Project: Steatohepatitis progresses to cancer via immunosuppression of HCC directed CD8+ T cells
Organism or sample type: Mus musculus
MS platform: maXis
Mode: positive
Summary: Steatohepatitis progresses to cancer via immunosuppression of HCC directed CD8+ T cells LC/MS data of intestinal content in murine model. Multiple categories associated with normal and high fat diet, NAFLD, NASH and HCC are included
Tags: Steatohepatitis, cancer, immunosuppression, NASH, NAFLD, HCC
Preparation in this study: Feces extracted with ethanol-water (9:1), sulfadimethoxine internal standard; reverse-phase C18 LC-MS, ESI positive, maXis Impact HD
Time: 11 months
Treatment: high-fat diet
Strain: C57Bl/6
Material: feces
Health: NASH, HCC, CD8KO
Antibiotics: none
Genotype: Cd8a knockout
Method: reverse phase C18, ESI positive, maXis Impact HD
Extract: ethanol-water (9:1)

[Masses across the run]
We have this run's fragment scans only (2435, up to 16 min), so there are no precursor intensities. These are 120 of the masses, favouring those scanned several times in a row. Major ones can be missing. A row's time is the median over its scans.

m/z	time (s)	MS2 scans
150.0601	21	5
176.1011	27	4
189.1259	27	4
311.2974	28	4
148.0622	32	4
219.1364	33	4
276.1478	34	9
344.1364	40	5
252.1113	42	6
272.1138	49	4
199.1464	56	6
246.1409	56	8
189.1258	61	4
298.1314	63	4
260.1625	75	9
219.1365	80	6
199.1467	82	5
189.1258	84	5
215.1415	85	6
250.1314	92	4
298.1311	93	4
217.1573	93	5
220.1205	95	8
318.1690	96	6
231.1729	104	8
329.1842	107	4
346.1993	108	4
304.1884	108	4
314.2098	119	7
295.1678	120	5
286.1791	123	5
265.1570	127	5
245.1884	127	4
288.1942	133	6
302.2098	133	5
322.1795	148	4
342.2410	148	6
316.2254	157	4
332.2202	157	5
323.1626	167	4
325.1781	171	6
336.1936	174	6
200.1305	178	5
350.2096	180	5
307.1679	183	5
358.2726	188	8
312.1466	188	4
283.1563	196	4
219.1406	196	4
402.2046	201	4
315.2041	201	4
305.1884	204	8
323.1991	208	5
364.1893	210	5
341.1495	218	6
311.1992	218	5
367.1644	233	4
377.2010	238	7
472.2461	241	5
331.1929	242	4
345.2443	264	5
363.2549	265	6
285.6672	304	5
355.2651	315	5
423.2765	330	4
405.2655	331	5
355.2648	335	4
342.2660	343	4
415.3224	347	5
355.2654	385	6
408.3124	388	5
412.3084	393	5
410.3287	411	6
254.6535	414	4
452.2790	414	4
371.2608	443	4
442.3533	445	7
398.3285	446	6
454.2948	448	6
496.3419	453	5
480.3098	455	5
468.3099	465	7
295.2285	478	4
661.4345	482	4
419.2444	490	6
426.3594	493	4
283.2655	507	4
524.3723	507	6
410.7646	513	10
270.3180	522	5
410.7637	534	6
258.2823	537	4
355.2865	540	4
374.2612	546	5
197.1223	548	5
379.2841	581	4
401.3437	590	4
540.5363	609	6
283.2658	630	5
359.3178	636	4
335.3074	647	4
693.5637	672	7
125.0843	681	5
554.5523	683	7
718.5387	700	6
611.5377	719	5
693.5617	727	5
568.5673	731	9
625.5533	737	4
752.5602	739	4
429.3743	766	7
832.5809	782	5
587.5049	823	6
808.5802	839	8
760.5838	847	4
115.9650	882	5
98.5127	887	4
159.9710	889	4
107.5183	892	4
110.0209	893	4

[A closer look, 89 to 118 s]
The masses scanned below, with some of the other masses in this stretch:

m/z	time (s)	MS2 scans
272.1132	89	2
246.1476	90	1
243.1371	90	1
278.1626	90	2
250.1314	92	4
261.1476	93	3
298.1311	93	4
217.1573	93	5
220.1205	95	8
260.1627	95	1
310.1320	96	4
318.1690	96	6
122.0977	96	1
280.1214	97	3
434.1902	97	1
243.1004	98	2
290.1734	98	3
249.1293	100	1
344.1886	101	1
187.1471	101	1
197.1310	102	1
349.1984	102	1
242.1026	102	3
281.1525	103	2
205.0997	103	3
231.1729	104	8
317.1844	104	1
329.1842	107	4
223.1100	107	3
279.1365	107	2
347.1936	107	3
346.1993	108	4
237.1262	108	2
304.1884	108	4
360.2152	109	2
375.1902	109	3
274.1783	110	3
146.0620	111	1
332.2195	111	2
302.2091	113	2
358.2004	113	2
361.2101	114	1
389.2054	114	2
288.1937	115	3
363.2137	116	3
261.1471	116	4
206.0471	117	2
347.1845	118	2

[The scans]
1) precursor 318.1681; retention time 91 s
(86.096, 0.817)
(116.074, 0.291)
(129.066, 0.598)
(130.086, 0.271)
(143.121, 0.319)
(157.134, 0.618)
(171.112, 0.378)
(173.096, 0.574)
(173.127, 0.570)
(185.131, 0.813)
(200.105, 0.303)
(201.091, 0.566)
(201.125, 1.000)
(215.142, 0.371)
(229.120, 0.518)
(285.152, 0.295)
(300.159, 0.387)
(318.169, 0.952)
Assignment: C13H24N3O6+; most likely C13H23N3O6 as [M+H]+. No structure assigned. A better scan would help confirm this. (p = 0.79).
Peak formulas, by exact mass:
318.169 = C13H24N3O6+ (precursor)
300.159 = C13H22N3O5+
229.120 = C10H17N2O4+
215.142 = C10H19N2O3+
201.125 = C9H17N2O3+
200.105 = C8H14N3O3+
185.131 = C9H17N2O2+
157.134 = C8H17N2O+
130.086 = C6H12NO2+
129.066 = C5H9N2O2+
86.096 = C5H12N+

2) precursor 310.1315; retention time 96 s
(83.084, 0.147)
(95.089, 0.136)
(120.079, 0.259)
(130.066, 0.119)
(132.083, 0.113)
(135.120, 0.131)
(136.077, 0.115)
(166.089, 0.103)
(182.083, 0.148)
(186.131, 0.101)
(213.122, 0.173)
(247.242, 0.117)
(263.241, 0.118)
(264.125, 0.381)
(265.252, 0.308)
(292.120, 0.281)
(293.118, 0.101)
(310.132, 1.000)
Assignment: Ion formula probably C15H20NO6+. A better scan would help confirm this. (p = 0.85).
Peak formulas, by exact mass:
310.132 = C15H20NO6+ (precursor)
292.120 = C15H18NO5+
264.125 = C14H18NO4+
186.131 = C13H16N+
182.083 = C9H12NO3+
166.089 = C9H12NO2+
136.077 = C8H10NO+
132.083 = C9H10N+
130.066 = C9H8N+
Chance of each structure for C15H19NO6 [M+H]+:
9% COC(=O)CC(C)C(=O)NC(Cc1ccc(O)cc1)C(=O)O
5% CC(CCC(=O)O)C(=O)NC(Cc1ccc(O)cc1)C(=O)O
3% O=C(O)CCCCC(=O)NC(Cc1ccc(O)cc1)C(=O)O (in silico)
83% other

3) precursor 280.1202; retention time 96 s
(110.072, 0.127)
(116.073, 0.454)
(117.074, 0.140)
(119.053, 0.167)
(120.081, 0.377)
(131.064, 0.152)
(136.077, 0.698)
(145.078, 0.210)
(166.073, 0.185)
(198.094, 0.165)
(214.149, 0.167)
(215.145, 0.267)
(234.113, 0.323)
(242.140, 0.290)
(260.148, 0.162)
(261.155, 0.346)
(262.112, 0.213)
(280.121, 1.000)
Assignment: Ion formula probably C14H18NO5+. A better scan would help confirm this. (p = 0.83).
Peak formulas, by exact mass:
280.121 = C14H18NO5+ (precursor)
262.112 = C14H16NO4+
234.113 = C13H16NO3+
198.094 = C13H12NO+
166.073 = C5H12NO5+
136.077 = C8H10NO+
120.081 = C8H10N+
116.073 = C5H10NO2+

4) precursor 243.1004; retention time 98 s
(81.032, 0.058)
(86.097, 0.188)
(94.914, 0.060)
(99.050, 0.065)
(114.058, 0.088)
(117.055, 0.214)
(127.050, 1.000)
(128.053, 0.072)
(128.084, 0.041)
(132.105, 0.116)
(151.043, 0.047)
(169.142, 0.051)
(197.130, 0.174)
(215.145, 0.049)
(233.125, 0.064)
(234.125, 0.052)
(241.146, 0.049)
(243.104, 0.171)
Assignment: Ion formula probably C10H15N2O5+. A better scan would help confirm this. (p = 0.84).
Peak formulas, by exact mass:
127.050 = C5H7N2O2+
117.055 = C5H9O3+
114.058 = C5H8NO2+
86.097 = C5H12N+

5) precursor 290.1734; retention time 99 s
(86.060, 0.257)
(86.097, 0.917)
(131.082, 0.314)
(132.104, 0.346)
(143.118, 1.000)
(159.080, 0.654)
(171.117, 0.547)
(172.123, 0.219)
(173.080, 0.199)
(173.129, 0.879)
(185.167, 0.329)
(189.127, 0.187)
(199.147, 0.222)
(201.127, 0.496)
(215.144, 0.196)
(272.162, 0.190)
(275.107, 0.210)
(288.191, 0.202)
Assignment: Ion formula probably C12H24N3O5+. A better scan would help confirm this. (p = 0.72).
Peak formulas, by exact mass:
272.162 = C12H22N3O4+
201.127 = C9H17N2O3+
199.147 = C10H19N2O2+
185.167 = C10H21N2O+
173.129 = C8H17N2O2+
143.118 = C7H15N2O+
132.104 = C6H14NO2+
131.082 = C5H11N2O2+
86.097 = C5H12N+
86.060 = C4H8NO+

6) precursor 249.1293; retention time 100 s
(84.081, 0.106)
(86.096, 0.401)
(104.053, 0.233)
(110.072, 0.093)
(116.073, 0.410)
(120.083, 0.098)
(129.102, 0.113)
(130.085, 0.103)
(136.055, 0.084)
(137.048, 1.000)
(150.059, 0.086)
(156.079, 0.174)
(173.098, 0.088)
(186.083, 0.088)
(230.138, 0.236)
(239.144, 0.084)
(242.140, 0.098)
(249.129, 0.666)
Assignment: Composition C10H21N2O3S+; not identified further. (p = 0.94). Class: Carboxylic acids and derivatives. A better scan would help confirm this.
Peak formulas, by exact mass:
249.129 = C10H21N2O3S+ (precursor)
150.059 = C5H12NO2S+
129.102 = C6H13N2O+
120.083 = C8H10N+
116.073 = C5H10NO2+
104.053 = C4H10NS+
86.096 = C5H12N+
84.081 = C5H10N+

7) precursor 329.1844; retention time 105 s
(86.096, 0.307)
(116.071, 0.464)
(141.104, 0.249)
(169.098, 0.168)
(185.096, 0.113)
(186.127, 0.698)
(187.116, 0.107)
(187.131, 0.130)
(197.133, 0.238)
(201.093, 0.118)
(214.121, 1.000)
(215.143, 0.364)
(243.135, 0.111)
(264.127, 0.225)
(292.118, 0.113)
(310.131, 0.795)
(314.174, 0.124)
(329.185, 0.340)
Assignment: Tentatively Asn-Val-Pro, CC(C)C(NC(=O)C(N)CC(N)=O)C(=O)N1CCCC1C(=O)O or a related isomer (C14H24N4O5, [M+H]+). (p = 0.50).
Peak formulas, by exact mass:
329.185 = C14H25N4O5+ (precursor)
243.135 = C11H19N2O4+
215.143 = C10H19N2O3+
214.121 = C9H16N3O3+
169.098 = C8H13N2O2+
141.104 = C7H13N2O+
116.071 = C5H10NO2+
86.096 = C5H12N+
Chance of each structure for C14H24N4O5 [M+H]+:
43% Asn-Val-Pro, CC(C)C(NC(=O)C(N)CC(N)=O)C(=O)N1CCCC1C(=O)O
57% other

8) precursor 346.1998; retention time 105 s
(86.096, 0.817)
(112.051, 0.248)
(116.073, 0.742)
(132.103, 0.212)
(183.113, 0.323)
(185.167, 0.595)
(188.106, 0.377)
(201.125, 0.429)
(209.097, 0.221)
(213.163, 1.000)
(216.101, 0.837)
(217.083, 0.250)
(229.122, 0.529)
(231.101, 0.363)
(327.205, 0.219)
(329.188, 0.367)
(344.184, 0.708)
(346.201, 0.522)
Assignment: C15H28N3O6+; most likely C15H27N3O6 as [M+H]+. No structure assigned. A better scan would help confirm this. (p = 0.85).
Peak formulas, by exact mass:
346.201 = C15H28N3O6+ (precursor)
229.122 = C10H17N2O4+
217.083 = C8H13N2O5+
216.101 = C8H14N3O4+
213.163 = C11H21N2O2+
201.125 = C9H17N2O3+
185.167 = C10H21N2O+
183.113 = C9H15N2O2+
132.103 = C6H14NO2+
116.073 = C5H10NO2+
112.051 = C4H6N3O+
86.096 = C5H12N+

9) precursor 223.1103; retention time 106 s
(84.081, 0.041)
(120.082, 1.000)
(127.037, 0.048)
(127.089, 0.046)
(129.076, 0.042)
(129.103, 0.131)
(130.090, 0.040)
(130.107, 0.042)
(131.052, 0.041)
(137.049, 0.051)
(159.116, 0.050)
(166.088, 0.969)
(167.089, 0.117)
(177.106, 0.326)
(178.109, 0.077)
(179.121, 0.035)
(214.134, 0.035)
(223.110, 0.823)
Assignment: [M+H]+ of C11H14N2O3; probably Glycyl-phenylalanine, NCC(=O)NC(Cc1ccccc1)C(=O)O or a near isomer. (p = 0.89). Class: Carboxylic acids and derivatives.
Peak formulas, by exact mass:
223.110 = C11H15N2O3+ (precursor)
166.088 = C9H12NO2+
127.089 = C6H11N2O+
120.082 = C8H10N+
84.081 = C5H10N+

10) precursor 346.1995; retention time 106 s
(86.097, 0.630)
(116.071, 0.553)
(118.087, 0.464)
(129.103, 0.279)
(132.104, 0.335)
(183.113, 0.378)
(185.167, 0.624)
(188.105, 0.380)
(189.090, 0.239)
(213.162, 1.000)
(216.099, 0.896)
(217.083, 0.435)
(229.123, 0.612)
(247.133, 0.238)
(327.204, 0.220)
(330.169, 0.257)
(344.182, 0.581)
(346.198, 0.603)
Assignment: C15H28N3O6+; most likely C15H27N3O6 as [M+H]+. No structure assigned. A better scan would help confirm this. (p = 0.85).
Peak formulas, by exact mass:
346.198 = C15H28N3O6+ (precursor)
330.169 = C14H24N3O6+
247.133 = C10H19N2O5+
217.083 = C8H13N2O5+
216.099 = C8H14N3O4+
213.162 = C11H21N2O2+
189.090 = C7H13N2O4+
188.105 = C7H14N3O3+
185.167 = C10H21N2O+
183.113 = C9H15N2O2+
132.104 = C6H14NO2+
129.103 = C6H13N2O+
118.087 = C5H12NO2+
116.071 = C5H10NO2+
86.097 = C5H12N+

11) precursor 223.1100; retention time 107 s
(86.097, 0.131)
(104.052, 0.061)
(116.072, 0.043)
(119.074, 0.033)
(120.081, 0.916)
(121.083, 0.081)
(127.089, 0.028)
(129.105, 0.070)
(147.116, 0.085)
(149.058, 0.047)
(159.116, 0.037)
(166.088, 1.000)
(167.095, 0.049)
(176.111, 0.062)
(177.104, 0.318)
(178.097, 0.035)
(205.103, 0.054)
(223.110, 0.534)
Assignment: [M+H]+ of C11H14N2O3; probably Glycyl-phenylalanine, NCC(=O)NC(Cc1ccccc1)C(=O)O or a near isomer. (p = 0.89). Class: Carboxylic acids and derivatives.
Peak formulas, by exact mass:
223.110 = C11H15N2O3+ (precursor)
177.104 = C10H13N2O+
166.088 = C9H12NO2+
120.081 = C8H10N+
116.072 = C5H10NO2+
104.052 = C7H6N+
86.097 = C5H12N+

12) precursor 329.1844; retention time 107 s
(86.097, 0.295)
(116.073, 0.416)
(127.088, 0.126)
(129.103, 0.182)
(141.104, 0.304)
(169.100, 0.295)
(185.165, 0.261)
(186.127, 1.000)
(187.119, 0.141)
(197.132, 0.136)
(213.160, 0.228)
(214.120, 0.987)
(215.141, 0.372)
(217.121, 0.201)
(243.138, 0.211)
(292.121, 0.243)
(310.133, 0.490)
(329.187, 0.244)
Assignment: C14H25N4O5+; most likely C14H24N4O5 as [M+H]+. No structure assigned. (p = 0.74).
Peak formulas, by exact mass:
329.187 = C14H25N4O5+ (precursor)
217.121 = C9H17N2O4+
215.141 = C10H19N2O3+
214.120 = C9H16N3O3+
213.160 = C11H21N2O2+
197.132 = C10H17N2O2+
187.119 = C7H15N4O2+
185.165 = C10H21N2O+
169.100 = C8H13N2O2+
141.104 = C7H13N2O+
129.103 = C6H13N2O+
127.088 = C6H11N2O+
116.073 = C5H10NO2+
86.097 = C5H12N+
Chance of each structure for C14H24N4O5 [M+H]+:
19% Asn-Val-Pro, CC(C)C(NC(=O)C(N)CC(N)=O)C(=O)N1CCCC1C(=O)O
81% other

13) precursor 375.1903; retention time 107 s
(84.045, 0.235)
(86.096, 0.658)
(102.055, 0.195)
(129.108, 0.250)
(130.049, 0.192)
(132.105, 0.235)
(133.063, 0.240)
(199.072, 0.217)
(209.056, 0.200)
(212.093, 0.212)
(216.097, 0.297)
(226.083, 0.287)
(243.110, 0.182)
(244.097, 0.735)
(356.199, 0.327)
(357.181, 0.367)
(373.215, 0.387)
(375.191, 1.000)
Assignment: C15H27N4O7+; most likely C15H26N4O7 as [M+H]+. No structure assigned. A better scan would help confirm this. (p = 0.84).
Peak formulas, by exact mass:
375.191 = C15H27N4O7+ (precursor)
357.181 = C15H25N4O6+
243.110 = C9H15N4O4+
226.083 = C9H12N3O4+
212.093 = C10H14NO4+
199.072 = C8H11N2O4+
133.063 = C4H9N2O3+
132.105 = C6H14NO2+
102.055 = C4H8NO2+
86.096 = C5H12N+
84.045 = C4H6NO+

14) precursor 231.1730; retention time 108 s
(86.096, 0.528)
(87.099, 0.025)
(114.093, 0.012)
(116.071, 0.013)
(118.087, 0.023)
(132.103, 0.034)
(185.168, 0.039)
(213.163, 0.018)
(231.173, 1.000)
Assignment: Tentatively H-Ile-Val-OH, CCC(C)C(N)C(=O)NC(C(=O)O)C(C)C or a related isomer (C11H22N2O3, [M+H]+). (p = 0.50). Class: Carboxylic acids and derivatives.
Peak formulas, by exact mass:
231.173 = C11H23N2O3+ (precursor)
185.168 = C10H21N2O+
132.103 = C6H14NO2+
118.087 = C5H12NO2+
86.096 = C5H12N+

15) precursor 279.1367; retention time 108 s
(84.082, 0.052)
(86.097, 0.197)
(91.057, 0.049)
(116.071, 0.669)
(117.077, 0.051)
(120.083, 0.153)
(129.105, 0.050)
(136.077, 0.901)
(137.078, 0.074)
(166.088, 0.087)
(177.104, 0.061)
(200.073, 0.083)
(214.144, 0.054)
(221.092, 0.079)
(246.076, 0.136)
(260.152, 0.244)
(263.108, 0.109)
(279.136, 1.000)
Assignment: Tentatively tyrosyl-proline, NC(Cc1ccc(O)cc1)C(=O)N1CCCC1C(=O)O or a related isomer (C14H18N2O4, [M+H]+). (p = 0.65). Class: Carboxylic acids and derivatives.
Peak formulas, by exact mass:
279.136 = C14H19N2O4+ (precursor)
221.092 = C11H13N2O3+
200.073 = C12H10NO2+
177.104 = C10H13N2O+
166.088 = C9H12NO2+
136.077 = C8H10NO+
129.105 = C6H13N2O+
120.083 = C8H10N+
116.071 = C5H10NO2+
86.097 = C5H12N+
84.082 = C5H10N+

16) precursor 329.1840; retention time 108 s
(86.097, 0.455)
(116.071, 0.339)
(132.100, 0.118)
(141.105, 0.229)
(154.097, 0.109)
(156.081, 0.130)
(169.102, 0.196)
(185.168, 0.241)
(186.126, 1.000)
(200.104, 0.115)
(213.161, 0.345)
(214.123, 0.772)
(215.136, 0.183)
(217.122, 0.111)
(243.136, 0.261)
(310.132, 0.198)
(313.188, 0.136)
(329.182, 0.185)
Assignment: C14H25N4O5+; most likely C14H24N4O5 as [M+H]+. No structure assigned. (p = 0.74).
Peak formulas, by exact mass:
329.182 = C14H25N4O5+ (precursor)
243.136 = C11H19N2O4+
217.122 = C9H17N2O4+
213.161 = C11H21N2O2+
200.104 = C8H14N3O3+
186.126 = C8H16N3O2+
185.168 = C10H21N2O+
156.081 = C11H10N+
154.097 = C7H12N3O+
116.071 = C5H10NO2+
86.097 = C5H12N+
Chance of each structure for C14H24N4O5 [M+H]+:
19% Asn-Val-Pro, CC(C)C(NC(=O)C(N)CC(N)=O)C(=O)N1CCCC1C(=O)O
81% other

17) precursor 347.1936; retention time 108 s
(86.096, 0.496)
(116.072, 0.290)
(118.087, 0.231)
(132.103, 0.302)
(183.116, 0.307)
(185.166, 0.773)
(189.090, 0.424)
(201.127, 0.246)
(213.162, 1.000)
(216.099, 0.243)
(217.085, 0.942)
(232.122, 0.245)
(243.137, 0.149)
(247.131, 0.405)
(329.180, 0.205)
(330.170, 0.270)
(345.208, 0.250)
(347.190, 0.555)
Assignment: C14H27N4O6+; most likely C14H26N4O6 as [M+H]+. No structure assigned. A better scan would help confirm this. (p = 0.78).
Peak formulas, by exact mass:
330.170 = C14H24N3O6+
247.131 = C10H19N2O5+
243.137 = C11H19N2O4+
232.122 = C10H18NO5+
217.085 = C8H13N2O5+
216.099 = C8H14N3O4+
213.162 = C11H21N2O2+
189.090 = C7H13N2O4+
185.166 = C10H21N2O+
183.116 = C9H15N2O2+
132.103 = C6H14NO2+
118.087 = C5H12NO2+
116.072 = C5H10NO2+
86.096 = C5H12N+

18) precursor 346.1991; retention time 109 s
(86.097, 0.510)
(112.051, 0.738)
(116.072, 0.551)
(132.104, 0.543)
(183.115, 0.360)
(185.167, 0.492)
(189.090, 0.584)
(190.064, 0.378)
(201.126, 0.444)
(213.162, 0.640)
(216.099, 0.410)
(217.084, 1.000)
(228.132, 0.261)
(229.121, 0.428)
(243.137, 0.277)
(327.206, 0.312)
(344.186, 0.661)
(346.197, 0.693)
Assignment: C15H28N3O6+; most likely C15H27N3O6 as [M+H]+. No structure assigned. A better scan would help confirm this. (p = 0.89).
Peak formulas, by exact mass:
346.197 = C15H28N3O6+ (precursor)
243.137 = C11H19N2O4+
229.121 = C10H17N2O4+
217.084 = C8H13N2O5+
216.099 = C8H14N3O4+
213.162 = C11H21N2O2+
201.126 = C9H17N2O3+
189.090 = C7H13N2O4+
185.167 = C10H21N2O+
183.115 = C9H15N2O2+
132.104 = C6H14NO2+
116.072 = C5H10NO2+
112.051 = C4H6N3O+
86.097 = C5H12N+

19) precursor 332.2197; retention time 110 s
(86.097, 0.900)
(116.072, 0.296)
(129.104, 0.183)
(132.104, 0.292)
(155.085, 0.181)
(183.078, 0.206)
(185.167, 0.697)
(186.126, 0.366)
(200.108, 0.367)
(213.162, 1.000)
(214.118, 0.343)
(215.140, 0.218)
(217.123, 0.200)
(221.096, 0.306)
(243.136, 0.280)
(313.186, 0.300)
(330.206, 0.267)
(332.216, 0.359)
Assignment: C15H30N3O5+; most likely C15H29N3O5 as [M+H]+. No structure assigned. A better scan would help confirm this. (p = 0.81).
Peak formulas, by exact mass:
243.136 = C11H19N2O4+
215.140 = C10H19N2O3+
213.162 = C11H21N2O2+
200.108 = C13H14NO+
186.126 = C8H16N3O2+
185.167 = C10H21N2O+
155.085 = C7H11N2O2+
132.104 = C6H14NO2+
129.104 = C6H13N2O+
116.072 = C5H10NO2+
86.097 = C5H12N+

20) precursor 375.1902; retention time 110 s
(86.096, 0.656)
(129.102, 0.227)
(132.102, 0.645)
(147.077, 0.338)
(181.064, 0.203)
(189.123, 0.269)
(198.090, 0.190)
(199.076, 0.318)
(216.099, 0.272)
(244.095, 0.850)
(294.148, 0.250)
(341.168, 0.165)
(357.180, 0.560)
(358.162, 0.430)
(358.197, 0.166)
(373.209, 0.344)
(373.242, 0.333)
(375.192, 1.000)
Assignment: C15H27N4O7+; most likely C15H26N4O7 as [M+H]+. No structure assigned. A better scan would help confirm this. (p = 0.87).
Peak formulas, by exact mass:
375.192 = C15H27N4O7+ (precursor)
358.162 = C15H24N3O7+
357.180 = C15H25N4O6+
294.148 = C14H20N3O4+
244.095 = C9H14N3O5+
216.099 = C8H14N3O4+
199.076 = C13H11O2+
189.123 = C8H17N2O3+
181.064 = C8H9N2O3+
147.077 = C5H11N2O3+
132.102 = C6H14NO2+
129.102 = C6H13N2O+
86.096 = C5H12N+

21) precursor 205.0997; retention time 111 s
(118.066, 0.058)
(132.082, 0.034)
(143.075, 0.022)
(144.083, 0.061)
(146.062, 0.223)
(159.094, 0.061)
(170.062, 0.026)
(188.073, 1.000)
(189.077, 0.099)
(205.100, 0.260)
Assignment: [M+H]+ of C11H12N2O2, probably Tryptophan, NC(Cc1c[nH]c2ccccc12)C(=O)O. (p = 0.84). Class: Indoles and derivatives.
Peak formulas, by exact mass:
205.100 = C11H13N2O2+ (precursor)
188.073 = C11H10NO2+
159.094 = C10H11N2+ tryptophan immonium
146.062 = C9H8NO+
144.083 = C10H10N+
118.066 = C8H8N+
Chance of each structure for C11H12N2O2 [M+H]+:
84% Tryptophan, NC(Cc1c[nH]c2ccccc12)C(=O)O
16% other

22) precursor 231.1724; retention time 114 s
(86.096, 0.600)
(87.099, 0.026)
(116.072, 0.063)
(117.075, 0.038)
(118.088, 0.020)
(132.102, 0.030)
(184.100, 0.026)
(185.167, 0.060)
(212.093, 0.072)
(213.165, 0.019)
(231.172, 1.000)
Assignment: C11H23N2O3+; most likely C11H22N2O3 as [M+H]+. No structure assigned. (p = 0.99). Class: Carboxylic acids and derivatives.
Peak formulas, by exact mass:
231.172 = C11H23N2O3+ (precursor)
185.167 = C10H21N2O+
132.102 = C6H14NO2+
116.072 = C5H10NO2+
86.096 = C5H12N+

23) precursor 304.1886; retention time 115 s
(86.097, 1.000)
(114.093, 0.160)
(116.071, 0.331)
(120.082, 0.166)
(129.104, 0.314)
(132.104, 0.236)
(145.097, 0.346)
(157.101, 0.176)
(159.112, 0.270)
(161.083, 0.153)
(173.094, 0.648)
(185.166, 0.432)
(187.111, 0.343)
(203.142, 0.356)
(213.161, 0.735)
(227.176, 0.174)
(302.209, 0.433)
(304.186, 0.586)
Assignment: Ion formula probably C13H26N3O5+. A better scan would help confirm this. (p = 0.62).
Peak formulas, by exact mass:
304.186 = C13H26N3O5+ (precursor)
227.176 = C12H23N2O2+
213.161 = C11H21N2O2+
203.142 = C9H19N2O3+
187.111 = C8H15N2O3+
185.166 = C10H21N2O+
173.094 = C7H13N2O3+
161.083 = C7H13O4+
159.112 = C7H15N2O2+
157.101 = C12H13+
145.097 = C6H13N2O2+
132.104 = C6H14NO2+
129.104 = C6H13N2O+
120.082 = C8H10N+
116.071 = C5H10NO2+
114.093 = C6H12NO+
86.097 = C5H12N+
Chance of each structure for C13H25N3O5 [M+H]+:
8% Thr-Ala-Leu, CC(C)CC(NC(=O)C(C)NC(=O)C(N)C(C)O)C(=O)O
5% Thr-Ala-Ile, CCC(C)C(NC(=O)C(C)NC(=O)C(N)C(C)O)C(=O)O
87% other

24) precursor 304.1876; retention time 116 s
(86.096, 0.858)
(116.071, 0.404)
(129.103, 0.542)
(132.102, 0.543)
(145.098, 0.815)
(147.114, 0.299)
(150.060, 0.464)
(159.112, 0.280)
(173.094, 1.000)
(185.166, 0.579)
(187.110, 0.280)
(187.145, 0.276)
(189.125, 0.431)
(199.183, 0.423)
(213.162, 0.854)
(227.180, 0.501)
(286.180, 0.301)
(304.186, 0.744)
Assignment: C13H26N3O5+; most likely C13H25N3O5 as [M+H]+. No structure assigned. (p = 0.78).
Peak formulas, by exact mass:
304.186 = C13H26N3O5+ (precursor)
286.180 = C13H24N3O4+
227.180 = C12H23N2O2+
213.162 = C11H21N2O2+
199.183 = C11H23N2O+
189.125 = C8H17N2O3+
187.145 = C9H19N2O2+
187.110 = C8H15N2O3+
185.166 = C10H21N2O+
173.094 = C7H13N2O3+
147.114 = C6H15N2O2+
145.098 = C6H13N2O2+
132.102 = C6H14NO2+
129.103 = C6H13N2O+
116.071 = C5H10NO2+
86.096 = C5H12N+

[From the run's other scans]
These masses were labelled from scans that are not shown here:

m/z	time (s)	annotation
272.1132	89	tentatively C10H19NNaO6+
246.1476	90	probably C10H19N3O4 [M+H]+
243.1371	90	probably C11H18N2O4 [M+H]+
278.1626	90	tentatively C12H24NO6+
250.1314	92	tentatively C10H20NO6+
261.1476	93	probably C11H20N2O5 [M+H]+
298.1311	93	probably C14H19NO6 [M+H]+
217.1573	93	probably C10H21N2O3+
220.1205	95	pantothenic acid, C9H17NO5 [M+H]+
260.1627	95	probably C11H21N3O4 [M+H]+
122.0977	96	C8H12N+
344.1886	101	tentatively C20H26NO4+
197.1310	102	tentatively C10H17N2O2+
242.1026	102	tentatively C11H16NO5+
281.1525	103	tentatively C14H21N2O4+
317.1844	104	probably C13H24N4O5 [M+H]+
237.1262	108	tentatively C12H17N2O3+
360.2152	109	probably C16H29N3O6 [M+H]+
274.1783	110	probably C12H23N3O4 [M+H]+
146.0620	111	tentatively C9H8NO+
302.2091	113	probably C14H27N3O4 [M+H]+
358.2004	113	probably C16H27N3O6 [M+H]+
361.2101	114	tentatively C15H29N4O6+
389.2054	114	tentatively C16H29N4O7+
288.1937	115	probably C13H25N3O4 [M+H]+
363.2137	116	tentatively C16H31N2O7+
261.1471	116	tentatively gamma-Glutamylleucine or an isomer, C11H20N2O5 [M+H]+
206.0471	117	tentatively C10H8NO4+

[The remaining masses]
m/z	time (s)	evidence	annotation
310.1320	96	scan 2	tentatively C15H20NO6+
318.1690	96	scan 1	probably C13H23N3O6 [M+H]+
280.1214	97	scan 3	tentatively C14H18NO5+
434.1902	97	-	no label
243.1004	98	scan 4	tentatively C10H15N2O5+
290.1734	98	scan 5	tentatively C12H24N3O5+
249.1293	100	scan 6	probably C10H21N2O3S+
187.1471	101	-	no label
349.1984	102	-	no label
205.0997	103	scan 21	likely Tryptophan, C11H12N2O2 [M+H]+
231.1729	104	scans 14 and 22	tentatively H-Ile-Val-OH or an isomer, C11H22N2O3 [M+H]+
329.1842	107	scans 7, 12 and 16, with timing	tentatively Asn-Val-Pro or an isomer, C14H24N4O5 [M+H]+, though it may just be [M+H-H2O]+ of the molecule that gives 347.1936 (C14H26N4O6)
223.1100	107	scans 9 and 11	likely Glycyl-phenylalanine or an isomer, C11H14N2O3 [M+H]+
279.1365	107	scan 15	tentatively tyrosyl-proline or an isomer, C14H18N2O4 [M+H]+
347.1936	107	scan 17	probably C14H26N4O6 [M+H]+
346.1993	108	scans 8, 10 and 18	probably C15H27N3O6 [M+H]+
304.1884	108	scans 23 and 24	probably C13H25N3O5 [M+H]+
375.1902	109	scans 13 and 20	probably C15H26N4O7 [M+H]+
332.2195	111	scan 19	probably C15H29N3O5 [M+H]+
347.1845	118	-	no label